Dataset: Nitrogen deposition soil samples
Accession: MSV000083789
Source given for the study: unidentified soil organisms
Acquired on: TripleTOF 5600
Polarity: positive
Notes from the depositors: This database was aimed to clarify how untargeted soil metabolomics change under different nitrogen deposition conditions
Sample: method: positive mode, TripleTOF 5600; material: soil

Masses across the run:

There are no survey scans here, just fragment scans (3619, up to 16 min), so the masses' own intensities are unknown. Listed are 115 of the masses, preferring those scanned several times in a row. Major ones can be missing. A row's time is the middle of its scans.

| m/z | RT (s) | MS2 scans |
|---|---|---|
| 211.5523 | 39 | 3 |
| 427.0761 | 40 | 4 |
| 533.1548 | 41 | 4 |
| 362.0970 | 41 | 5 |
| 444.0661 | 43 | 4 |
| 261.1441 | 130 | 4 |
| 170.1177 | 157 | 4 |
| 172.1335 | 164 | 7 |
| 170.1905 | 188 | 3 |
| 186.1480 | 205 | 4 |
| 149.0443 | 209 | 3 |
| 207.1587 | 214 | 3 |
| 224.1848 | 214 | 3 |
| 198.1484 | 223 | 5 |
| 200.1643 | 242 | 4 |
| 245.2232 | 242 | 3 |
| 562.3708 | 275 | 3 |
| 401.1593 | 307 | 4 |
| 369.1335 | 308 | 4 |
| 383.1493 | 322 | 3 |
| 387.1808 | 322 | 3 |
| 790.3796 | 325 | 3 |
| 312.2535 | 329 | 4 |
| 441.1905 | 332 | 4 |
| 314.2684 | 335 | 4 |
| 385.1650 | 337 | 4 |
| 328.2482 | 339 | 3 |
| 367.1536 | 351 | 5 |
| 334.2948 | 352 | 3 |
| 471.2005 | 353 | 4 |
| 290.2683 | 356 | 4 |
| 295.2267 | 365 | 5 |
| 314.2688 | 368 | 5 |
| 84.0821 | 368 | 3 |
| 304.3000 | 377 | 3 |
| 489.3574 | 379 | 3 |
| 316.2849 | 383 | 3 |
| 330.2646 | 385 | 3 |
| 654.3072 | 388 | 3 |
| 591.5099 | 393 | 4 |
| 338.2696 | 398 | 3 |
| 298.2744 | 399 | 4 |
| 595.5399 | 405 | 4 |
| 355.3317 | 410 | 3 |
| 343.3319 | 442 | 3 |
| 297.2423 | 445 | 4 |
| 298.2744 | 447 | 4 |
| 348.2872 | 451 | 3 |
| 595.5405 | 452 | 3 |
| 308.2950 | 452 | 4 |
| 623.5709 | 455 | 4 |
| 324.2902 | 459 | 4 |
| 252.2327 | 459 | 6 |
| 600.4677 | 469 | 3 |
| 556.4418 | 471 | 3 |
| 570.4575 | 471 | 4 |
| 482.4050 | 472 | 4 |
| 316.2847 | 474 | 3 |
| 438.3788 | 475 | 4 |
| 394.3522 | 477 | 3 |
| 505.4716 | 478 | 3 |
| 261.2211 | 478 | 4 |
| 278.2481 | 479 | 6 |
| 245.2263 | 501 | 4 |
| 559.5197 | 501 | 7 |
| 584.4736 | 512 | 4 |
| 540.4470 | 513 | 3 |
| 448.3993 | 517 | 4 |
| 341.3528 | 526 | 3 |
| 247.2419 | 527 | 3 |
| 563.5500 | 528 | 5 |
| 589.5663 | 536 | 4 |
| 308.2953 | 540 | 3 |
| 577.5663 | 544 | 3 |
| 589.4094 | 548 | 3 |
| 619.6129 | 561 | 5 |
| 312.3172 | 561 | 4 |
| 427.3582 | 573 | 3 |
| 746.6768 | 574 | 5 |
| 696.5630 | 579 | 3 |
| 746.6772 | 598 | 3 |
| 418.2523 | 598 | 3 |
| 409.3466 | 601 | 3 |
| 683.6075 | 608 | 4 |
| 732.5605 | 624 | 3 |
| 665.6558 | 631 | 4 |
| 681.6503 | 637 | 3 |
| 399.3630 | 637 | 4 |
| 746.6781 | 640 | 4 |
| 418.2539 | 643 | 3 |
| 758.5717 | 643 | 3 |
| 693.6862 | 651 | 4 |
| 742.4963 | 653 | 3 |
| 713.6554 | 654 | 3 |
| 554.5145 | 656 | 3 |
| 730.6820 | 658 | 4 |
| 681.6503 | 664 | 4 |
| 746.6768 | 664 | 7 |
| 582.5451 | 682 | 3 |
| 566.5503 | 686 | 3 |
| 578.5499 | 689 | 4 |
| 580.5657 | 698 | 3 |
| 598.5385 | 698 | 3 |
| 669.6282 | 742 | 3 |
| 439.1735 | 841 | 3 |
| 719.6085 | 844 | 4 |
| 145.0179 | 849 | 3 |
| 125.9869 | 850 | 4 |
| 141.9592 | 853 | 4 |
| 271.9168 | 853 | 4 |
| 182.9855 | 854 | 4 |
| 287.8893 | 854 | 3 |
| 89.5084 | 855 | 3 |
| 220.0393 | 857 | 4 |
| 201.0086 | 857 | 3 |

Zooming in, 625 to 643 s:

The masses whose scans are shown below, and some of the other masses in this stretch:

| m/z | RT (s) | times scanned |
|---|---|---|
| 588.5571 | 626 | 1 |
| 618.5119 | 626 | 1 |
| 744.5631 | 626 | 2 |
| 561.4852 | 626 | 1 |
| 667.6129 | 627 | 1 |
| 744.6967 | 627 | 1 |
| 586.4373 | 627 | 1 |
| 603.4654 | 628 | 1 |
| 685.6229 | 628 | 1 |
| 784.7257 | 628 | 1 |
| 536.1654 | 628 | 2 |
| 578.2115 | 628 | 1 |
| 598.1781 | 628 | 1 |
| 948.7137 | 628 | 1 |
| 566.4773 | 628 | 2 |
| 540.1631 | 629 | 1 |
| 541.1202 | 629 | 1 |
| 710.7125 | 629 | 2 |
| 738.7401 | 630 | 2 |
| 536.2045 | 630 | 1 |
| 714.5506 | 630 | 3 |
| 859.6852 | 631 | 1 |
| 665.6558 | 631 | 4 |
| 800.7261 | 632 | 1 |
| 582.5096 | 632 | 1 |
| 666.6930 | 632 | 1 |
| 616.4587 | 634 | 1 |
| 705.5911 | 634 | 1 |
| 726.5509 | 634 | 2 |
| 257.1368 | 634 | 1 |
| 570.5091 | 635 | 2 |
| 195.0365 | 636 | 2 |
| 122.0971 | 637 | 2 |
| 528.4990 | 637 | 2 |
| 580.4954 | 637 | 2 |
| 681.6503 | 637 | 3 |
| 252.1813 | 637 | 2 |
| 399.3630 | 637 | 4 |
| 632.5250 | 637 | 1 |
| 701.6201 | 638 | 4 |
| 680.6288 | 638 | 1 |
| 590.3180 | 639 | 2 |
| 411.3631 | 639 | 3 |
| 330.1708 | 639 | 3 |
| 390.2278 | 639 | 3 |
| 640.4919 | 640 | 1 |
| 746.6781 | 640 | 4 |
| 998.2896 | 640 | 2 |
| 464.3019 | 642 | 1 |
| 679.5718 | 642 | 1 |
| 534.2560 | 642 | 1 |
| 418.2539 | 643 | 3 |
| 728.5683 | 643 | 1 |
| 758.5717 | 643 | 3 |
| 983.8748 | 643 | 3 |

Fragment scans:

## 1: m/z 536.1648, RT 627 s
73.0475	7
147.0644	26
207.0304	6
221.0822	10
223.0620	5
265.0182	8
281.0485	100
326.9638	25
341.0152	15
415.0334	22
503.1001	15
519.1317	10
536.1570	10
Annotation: Reads as siloxane background ion.

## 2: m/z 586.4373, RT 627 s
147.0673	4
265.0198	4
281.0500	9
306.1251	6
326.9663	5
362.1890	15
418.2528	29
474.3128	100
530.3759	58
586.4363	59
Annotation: Likely formula C36H60NO3P ([M+H]+, ion C36H61NO3P+). Likely class: Benzene and substituted derivatives.
Assigned peaks:
  306.1251 C16H21NO3P+
  362.1890 C20H29NO3P+
  418.2528 C24H37NO3P+
  474.3128 C28H45NO3P+
  530.3759 C32H53NO3P+ (C4H8 lost)
  586.4363 precursor
Structure candidates for C36H60NO3P [M+H]+, most likely first:
  CCCCN(CCCC)P(=O)(Oc1ccc(C(C)(C)C)cc1C(C)(C)C)Oc1ccc(C(C)(C)C)cc1C(C)(C)C (in silico) 11%
  CC(C)(C)c1cc(C(C)(C)C)c(OP(N)(=O)Oc2c(C(C)(C)C)cc(C(C)(C)C)cc2C(C)(C)C)c(C(C)(C)C)c1 (in silico) 3%
  other 86%

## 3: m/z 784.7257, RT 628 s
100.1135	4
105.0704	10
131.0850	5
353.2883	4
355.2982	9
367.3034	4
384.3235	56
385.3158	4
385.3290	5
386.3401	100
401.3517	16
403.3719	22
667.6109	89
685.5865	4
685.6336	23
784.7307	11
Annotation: By mass alone: 131.0850 C10H11+, 105.0704 C8H9+.

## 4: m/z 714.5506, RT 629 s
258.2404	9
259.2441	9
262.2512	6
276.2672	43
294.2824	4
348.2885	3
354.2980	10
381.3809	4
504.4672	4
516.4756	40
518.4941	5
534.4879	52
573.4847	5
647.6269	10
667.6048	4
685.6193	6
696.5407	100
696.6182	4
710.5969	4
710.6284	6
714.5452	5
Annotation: Likely formula C40H75NO9 ([M+H]+, ion C40H76NO9+). Likely class: Sphingolipids.
Assigned peaks:
  259.2441 C19H31+
  276.2672 C19H34N+
  518.4941 C34H64NO2+
  534.4879 C34H64NO3+
  696.5407 C40H74NO8+ (H2O lost)
  714.5452 precursor

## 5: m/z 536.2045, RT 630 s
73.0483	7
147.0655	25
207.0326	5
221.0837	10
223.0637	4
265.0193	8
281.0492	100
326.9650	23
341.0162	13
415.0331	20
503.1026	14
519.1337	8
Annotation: Reads as siloxane background ion.

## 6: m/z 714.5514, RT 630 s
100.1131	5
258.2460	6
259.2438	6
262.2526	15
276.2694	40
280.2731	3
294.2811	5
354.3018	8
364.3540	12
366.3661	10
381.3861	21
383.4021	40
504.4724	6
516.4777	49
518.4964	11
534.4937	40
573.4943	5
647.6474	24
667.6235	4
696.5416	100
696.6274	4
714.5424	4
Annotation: Likely formula C40H75NO9 ([M+H]+, ion C40H76NO9+). Likely class: Sphingolipids.
Assigned peaks:
  100.1131 C6H14N+
  259.2438 C19H31+
  262.2526 C18H32N+
  276.2694 C19H34N+
  294.2811 C19H36NO+
  354.3018 C21H40NO3+
  516.4777 C34H62NO2+
  518.4964 C34H64NO2+
  696.5416 C40H74NO8+ (H2O lost)

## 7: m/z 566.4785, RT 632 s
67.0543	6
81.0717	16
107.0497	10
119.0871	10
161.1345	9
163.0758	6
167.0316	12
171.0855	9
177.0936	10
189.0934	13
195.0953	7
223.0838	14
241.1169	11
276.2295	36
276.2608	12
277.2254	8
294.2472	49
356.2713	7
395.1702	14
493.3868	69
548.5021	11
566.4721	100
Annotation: By mass alone: 107.0497 C7H7O+, 67.0543 C5H7+.

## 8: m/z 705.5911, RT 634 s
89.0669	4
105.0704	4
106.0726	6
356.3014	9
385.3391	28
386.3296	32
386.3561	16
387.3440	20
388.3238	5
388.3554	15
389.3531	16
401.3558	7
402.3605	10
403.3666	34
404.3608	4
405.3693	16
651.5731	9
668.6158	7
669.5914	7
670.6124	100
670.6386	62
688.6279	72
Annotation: Best ion formula, uncertain: C39H82N2O6P+.

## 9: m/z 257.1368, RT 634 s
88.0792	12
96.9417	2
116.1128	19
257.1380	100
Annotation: Ion formula C11H22NaO5+; adduct and structure open. This ion alone may not settle the call.

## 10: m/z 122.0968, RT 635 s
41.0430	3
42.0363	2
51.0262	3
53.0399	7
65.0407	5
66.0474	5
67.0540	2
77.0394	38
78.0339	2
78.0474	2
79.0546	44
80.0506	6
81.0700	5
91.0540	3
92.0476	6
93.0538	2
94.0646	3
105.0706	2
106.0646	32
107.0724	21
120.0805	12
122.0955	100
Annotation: Likely formula C8H11N ([M+H]+, ion C8H12N+). Likely class: Pyridines and derivatives.
Assigned peaks:
  67.0540 C5H7+ (C3H5N lost)
  77.0394 C6H5+ (C2H7N lost)
  78.0339 C5H4N+ (C3H8 lost)
  79.0546 C6H7+ (C2H5N lost)
  80.0506 C5H6N+ (C3H6 lost)
  81.0700 C6H9+ (C2H3N lost)
  91.0540 C7H7+ (CH5N lost)
  94.0646 C6H8N+ (C2H4 lost)
  105.0706 C8H9+ (NH3 lost)
  106.0646 C7H8N+ (CH4 lost)
  107.0724 C7H9N+•
  122.0955 precursor
Structure candidates for C8H11N [M+H]+, most likely first:
  2,4,6-Trimethylpyridine, Cc1cc(C)nc(C)c1 28%
  2,3,6-trimethylpyridine, Cc1ccc(C)c(C)n1 6%
  2,3,5-Trimethylpyridine, Cc1cnc(C)c(C)c1 4%
  other 62%

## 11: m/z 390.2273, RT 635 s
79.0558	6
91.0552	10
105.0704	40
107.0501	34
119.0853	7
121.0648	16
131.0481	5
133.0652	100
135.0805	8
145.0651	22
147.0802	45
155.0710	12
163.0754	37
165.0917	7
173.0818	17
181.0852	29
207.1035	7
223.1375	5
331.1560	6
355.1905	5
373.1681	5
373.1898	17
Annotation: Ion formula C22H32NO5+; adduct and structure open.
Assigned peaks:
  91.0552 C7H7+
  105.0704 C8H9+
  107.0501 C7H7O+
  119.0853 C9H11+
  121.0648 C8H9O+
  133.0652 C9H9O+
  135.0805 C9H11O+
  145.0651 C10H9O+
  147.0802 C10H11O+
  155.0710 C8H11O3+
  163.0754 C10H11O2+
  165.0917 C10H13O2+
  173.0818 C8H13O4+
  181.0852 C10H13O3+
  331.1560 C19H23O5+ (C3H9N lost)
  355.1905 C22H27O4+ (H2O + NH3 lost)

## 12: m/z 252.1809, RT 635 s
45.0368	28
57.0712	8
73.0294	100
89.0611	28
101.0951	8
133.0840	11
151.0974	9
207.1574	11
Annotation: Ion formula C11H26NO5+; adduct and structure open. This ion alone may not settle the call.
Assigned peaks:
  73.0294 C3H5O2+
  151.0974 C6H15O4+

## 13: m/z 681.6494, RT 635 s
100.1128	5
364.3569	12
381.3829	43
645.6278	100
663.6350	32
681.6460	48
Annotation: Likely formula C42H84N2O4 ([M+H]+, ion C42H85N2O4+). Likely class: Fatty Acyls.
Assigned peaks:
  100.1128 C6H14N+
  364.3569 C24H46NO+
  381.3829 C24H49N2O+
  645.6278 C42H81N2O2+ (2 H2O lost)
  681.6460 precursor
Structure candidates for C42H84N2O4 [M+H]+, most likely first:
  CCCCCCC(O)CCCCCCCCCCC(=O)NCCCCCCNC(=O)CCCCCCCCCCC(O)CCCCCC 46%
  CCCCCCCCC(O)CCCCCCCCC(=O)NCCCCCCNC(=O)CCCCCCCCC(O)CCCCCCCC 5%
  other 49%

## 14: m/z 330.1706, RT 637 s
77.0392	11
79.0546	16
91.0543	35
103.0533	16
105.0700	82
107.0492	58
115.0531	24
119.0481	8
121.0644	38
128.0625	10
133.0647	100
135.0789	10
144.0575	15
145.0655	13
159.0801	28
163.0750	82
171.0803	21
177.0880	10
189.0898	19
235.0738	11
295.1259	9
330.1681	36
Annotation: Ion formula C19H24NO4+; adduct and structure open. Likely class: Benzene and substituted derivatives.
Assigned peaks:
  77.0392 C6H5+
  79.0546 C6H7+
  91.0543 C7H7+
  105.0700 C8H9+
  107.0492 C7H7O+
  121.0644 C8H9O+
  133.0647 C9H9O+
  144.0575 C10H8O+•
  145.0655 C10H9O+
  159.0801 C11H11O+
  163.0750 C10H11O2+
  171.0803 C12H11O+
  330.1681 precursor

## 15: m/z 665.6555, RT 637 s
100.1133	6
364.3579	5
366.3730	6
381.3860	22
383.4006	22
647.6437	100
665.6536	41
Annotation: Likely formula C42H84N2O3 ([M+H]+, ion C42H85N2O3+). Likely class: Fatty Acyls.
Assigned peaks:
  100.1133 C6H14N+
  364.3579 C24H46NO+
  366.3730 C24H48NO+
  381.3860 C24H49N2O+
  383.4006 C24H51N2O+
  647.6437 C42H83N2O2+ (H2O lost)
  665.6536 precursor
Structure candidates for C42H84N2O3 [M+H]+, most likely first:
  CCCCCCCCCCCCCCCCCC(=O)NCCCCCCNC(=O)CCCCCCCCCCC(O)CCCCCC (in silico) 16%
  CCCCCCCCCCCCCCCCCC(=O)NCCCCCCNC(=O)CC(O)CCCCCCCCCCCCCCC (in silico) 4%
  other 80%

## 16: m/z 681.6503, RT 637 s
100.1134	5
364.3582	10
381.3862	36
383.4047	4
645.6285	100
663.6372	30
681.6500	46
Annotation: Ion formula C42H85N2O4+; adduct and structure open. Likely class: Fatty Acyls.
Assigned peaks:
  364.3582 C24H46NO+
  381.3862 C24H49N2O+
  645.6285 C42H81N2O2+ (2 H2O lost)
  663.6372 C42H83N2O3+ (H2O lost)
  681.6500 precursor

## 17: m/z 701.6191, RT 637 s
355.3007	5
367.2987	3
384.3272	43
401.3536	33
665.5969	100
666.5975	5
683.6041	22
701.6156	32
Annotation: [M+H]+ of C44H80N2O4; a weak lead is CCCCCCC(O)CCCCCCCCCCC(=O)NCc1cccc(CNC(=O)CCCCCCCCCCC(O)CCCCCC)c1 or something close to it. Likely class: Fatty Acyls.
Assigned peaks:
  355.3007 C25H39O+
  384.3272 C26H42NO+
  401.3536 C26H45N2O+
  665.5969 C44H77N2O2+ (2 H2O lost)
  701.6156 precursor

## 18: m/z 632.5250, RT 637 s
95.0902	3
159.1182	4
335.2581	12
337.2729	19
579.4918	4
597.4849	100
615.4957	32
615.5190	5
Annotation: Likely formula C39H66O5 ([M+NH4]+, ion C39H70NO5+). Likely class: Glycerolipids.
Assigned peaks:
  335.2581 C21H35O3+
  337.2729 C21H37O3+
  597.4849 C39H65O4+ (H2O + NH3 lost)
  615.4957 C39H67O5+ (NH3 lost)

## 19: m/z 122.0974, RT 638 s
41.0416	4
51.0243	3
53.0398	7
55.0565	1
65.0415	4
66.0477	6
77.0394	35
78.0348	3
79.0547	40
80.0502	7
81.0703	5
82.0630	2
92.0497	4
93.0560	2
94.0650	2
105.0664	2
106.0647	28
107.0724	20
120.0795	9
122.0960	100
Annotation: Likely formula C8H11N ([M+H]+, ion C8H12N+). Likely class: Pyridines and derivatives.
Assigned peaks:
  77.0394 C6H5+ (C2H7N lost)
  78.0348 C5H4N+ (C3H8 lost)
  79.0547 C6H7+ (C2H5N lost)
  80.0502 C5H6N+ (C3H6 lost)
  81.0703 C6H9+ (C2H3N lost)
  92.0497 C6H6N+ (C2H6 lost)
  94.0650 C6H8N+ (C2H4 lost)
  106.0647 C7H8N+ (CH4 lost)
  107.0724 C7H9N+•
  122.0960 precursor
Structure candidates for C8H11N [M+H]+, most likely first:
  2,4,6-Trimethylpyridine, Cc1cc(C)nc(C)c1 28%
  2,3,6-trimethylpyridine, Cc1ccc(C)c(C)n1 6%
  2,3,5-Trimethylpyridine, Cc1cnc(C)c(C)c1 4%
  other 62%

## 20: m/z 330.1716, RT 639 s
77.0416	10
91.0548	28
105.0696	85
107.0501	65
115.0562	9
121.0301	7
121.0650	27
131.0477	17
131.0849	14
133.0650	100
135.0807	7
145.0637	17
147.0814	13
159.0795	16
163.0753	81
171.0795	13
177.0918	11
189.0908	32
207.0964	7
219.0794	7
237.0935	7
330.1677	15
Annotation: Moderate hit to 2,2`-{Methylenebis[(4,1-phenylene)oxymethylene]}bis(oxirane), c1cc(OCC2CO2)ccc1Cc1ccc(OCC2CO2)cc1; C19H20O4 as [M+NH4]+. The formula is firmer than the structure.
Assigned peaks:
  91.0548 C7H7+
  107.0501 C7H7O+
  121.0650 C8H9O+
  133.0650 C9H9O+
  147.0814 C10H11O+
  163.0753 C10H11O2+
  189.0908 C12H13O2+
  330.1677 precursor

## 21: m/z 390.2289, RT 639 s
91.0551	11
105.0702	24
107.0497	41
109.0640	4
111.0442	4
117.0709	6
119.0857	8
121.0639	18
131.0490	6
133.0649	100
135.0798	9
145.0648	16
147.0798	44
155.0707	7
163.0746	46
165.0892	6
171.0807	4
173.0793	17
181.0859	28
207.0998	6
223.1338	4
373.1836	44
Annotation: Ion formula C22H32NO5+; adduct and structure open.
Assigned peaks:
  91.0551 C7H7+
  105.0702 C8H9+
  107.0497 C7H7O+
  109.0640 C7H9O+
  111.0442 C6H7O2+
  117.0709 C9H9+
  119.0857 C9H11+
  121.0639 C8H9O+
  131.0490 C9H7O+
  133.0649 C9H9O+
  135.0798 C9H11O+
  145.0648 C10H9O+
  147.0798 C10H11O+
  155.0707 C8H11O3+
  163.0746 C10H11O2+
  181.0859 C10H13O3+

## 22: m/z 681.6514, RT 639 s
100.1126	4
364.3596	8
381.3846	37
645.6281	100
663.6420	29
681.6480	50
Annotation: Ion formula C42H85N2O4+; adduct and structure open. Likely class: Fatty Acyls.
Assigned peaks:
  100.1126 C6H14N+
  364.3596 C24H46NO+
  381.3846 C24H49N2O+
  645.6281 C42H81N2O2+ (2 H2O lost)
  663.6420 C42H83N2O3+ (H2O lost)
  681.6480 precursor

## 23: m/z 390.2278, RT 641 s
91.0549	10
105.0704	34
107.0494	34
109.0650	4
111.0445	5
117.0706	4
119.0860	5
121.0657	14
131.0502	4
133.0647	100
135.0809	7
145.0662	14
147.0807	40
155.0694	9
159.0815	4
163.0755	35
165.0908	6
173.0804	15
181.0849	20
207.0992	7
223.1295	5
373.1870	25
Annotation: Ion formula C22H32NO5+; adduct and structure open.
Assigned peaks:
  91.0549 C7H7+
  105.0704 C8H9+
  107.0494 C7H7O+
  111.0445 C6H7O2+
  117.0706 C9H9+
  119.0860 C9H11+
  121.0657 C8H9O+
  133.0647 C9H9O+
  135.0809 C9H11O+
  147.0807 C10H11O+
  155.0694 C8H11O3+
  163.0755 C10H11O2+
  165.0908 C10H13O2+
  173.0804 C8H13O4+

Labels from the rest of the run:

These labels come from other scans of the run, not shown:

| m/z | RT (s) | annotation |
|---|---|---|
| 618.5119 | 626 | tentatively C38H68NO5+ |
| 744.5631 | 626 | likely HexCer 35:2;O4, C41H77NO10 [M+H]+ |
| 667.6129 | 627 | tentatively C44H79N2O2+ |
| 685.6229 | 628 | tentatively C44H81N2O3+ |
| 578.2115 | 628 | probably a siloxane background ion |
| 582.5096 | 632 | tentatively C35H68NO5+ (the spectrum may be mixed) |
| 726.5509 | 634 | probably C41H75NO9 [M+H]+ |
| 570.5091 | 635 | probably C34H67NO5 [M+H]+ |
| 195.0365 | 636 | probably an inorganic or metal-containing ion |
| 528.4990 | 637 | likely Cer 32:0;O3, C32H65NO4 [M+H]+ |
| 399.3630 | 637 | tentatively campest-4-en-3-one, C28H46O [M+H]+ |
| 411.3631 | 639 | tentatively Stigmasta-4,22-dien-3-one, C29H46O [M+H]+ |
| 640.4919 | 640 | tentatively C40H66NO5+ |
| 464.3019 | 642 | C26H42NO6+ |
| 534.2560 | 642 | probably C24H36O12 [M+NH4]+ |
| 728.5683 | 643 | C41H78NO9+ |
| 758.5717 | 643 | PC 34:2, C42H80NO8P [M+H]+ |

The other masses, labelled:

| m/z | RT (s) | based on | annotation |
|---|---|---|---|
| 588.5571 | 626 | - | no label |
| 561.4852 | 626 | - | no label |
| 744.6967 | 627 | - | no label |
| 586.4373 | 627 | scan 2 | probably C36H60NO3P [M+H]+ |
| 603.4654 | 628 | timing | probably [M+NH4]+ of the molecule that gives 586.4373 (C36H60NO3P) |
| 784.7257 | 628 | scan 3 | no label |
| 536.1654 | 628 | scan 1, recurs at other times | probably a siloxane background ion (perhaps background, or a peak's tail) |
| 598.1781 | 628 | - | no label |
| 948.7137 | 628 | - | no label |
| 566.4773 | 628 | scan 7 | no label |
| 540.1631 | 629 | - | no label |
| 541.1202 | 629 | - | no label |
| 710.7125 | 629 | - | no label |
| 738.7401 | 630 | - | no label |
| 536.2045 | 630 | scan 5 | probably a siloxane background ion |
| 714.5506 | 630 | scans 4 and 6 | probably C40H75NO9 [M+H]+ |
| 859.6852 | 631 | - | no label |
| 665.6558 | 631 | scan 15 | probably C42H84N2O3 [M+H]+ |
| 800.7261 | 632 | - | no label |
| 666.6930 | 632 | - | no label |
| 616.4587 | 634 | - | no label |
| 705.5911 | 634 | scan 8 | tentatively C39H82N2O6P+ |
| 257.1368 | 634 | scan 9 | probably C11H22NaO5+ |
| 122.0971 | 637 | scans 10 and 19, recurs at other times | probably C8H11N [M+H]+ (perhaps background, or a peak's tail) |
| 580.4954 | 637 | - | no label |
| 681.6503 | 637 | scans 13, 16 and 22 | probably C42H84N2O4 [M+H]+ |
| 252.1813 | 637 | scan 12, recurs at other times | probably C11H26NO5+ (perhaps background, or a peak's tail) |
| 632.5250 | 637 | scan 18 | probably C39H66O5 [M+NH4]+ |
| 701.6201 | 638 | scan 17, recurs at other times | tentatively CCCCCCC(O)CCCCCCCCCCC(=O)NCc1cccc(CNC(=O)CCCCCCCCCCC(O)CCCCCC)c1 or an isomer, C44H80N2O4 [M+H]+, usually a lab contaminant (perhaps background, or a peak's tail) |
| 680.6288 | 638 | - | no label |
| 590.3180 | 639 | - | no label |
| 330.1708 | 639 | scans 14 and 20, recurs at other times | tentatively 2,2`-{Methylenebis[(4,1-phenylene)oxymethylene]}bis(oxirane) or an isomer, C19H20O4 [M+NH4]+, usually a lab contaminant (perhaps background, or a peak's tail) |
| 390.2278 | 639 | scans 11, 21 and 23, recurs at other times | C22H32NO5+ (perhaps background, or a peak's tail) |
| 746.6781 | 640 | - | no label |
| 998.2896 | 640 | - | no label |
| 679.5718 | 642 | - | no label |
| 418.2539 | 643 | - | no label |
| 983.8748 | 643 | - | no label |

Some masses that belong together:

- At 627 s, 2 masses probably come from one molecule, C36H60NO3P: 586.4373 [M+H]+ and 603.4654 [M+NH4]+.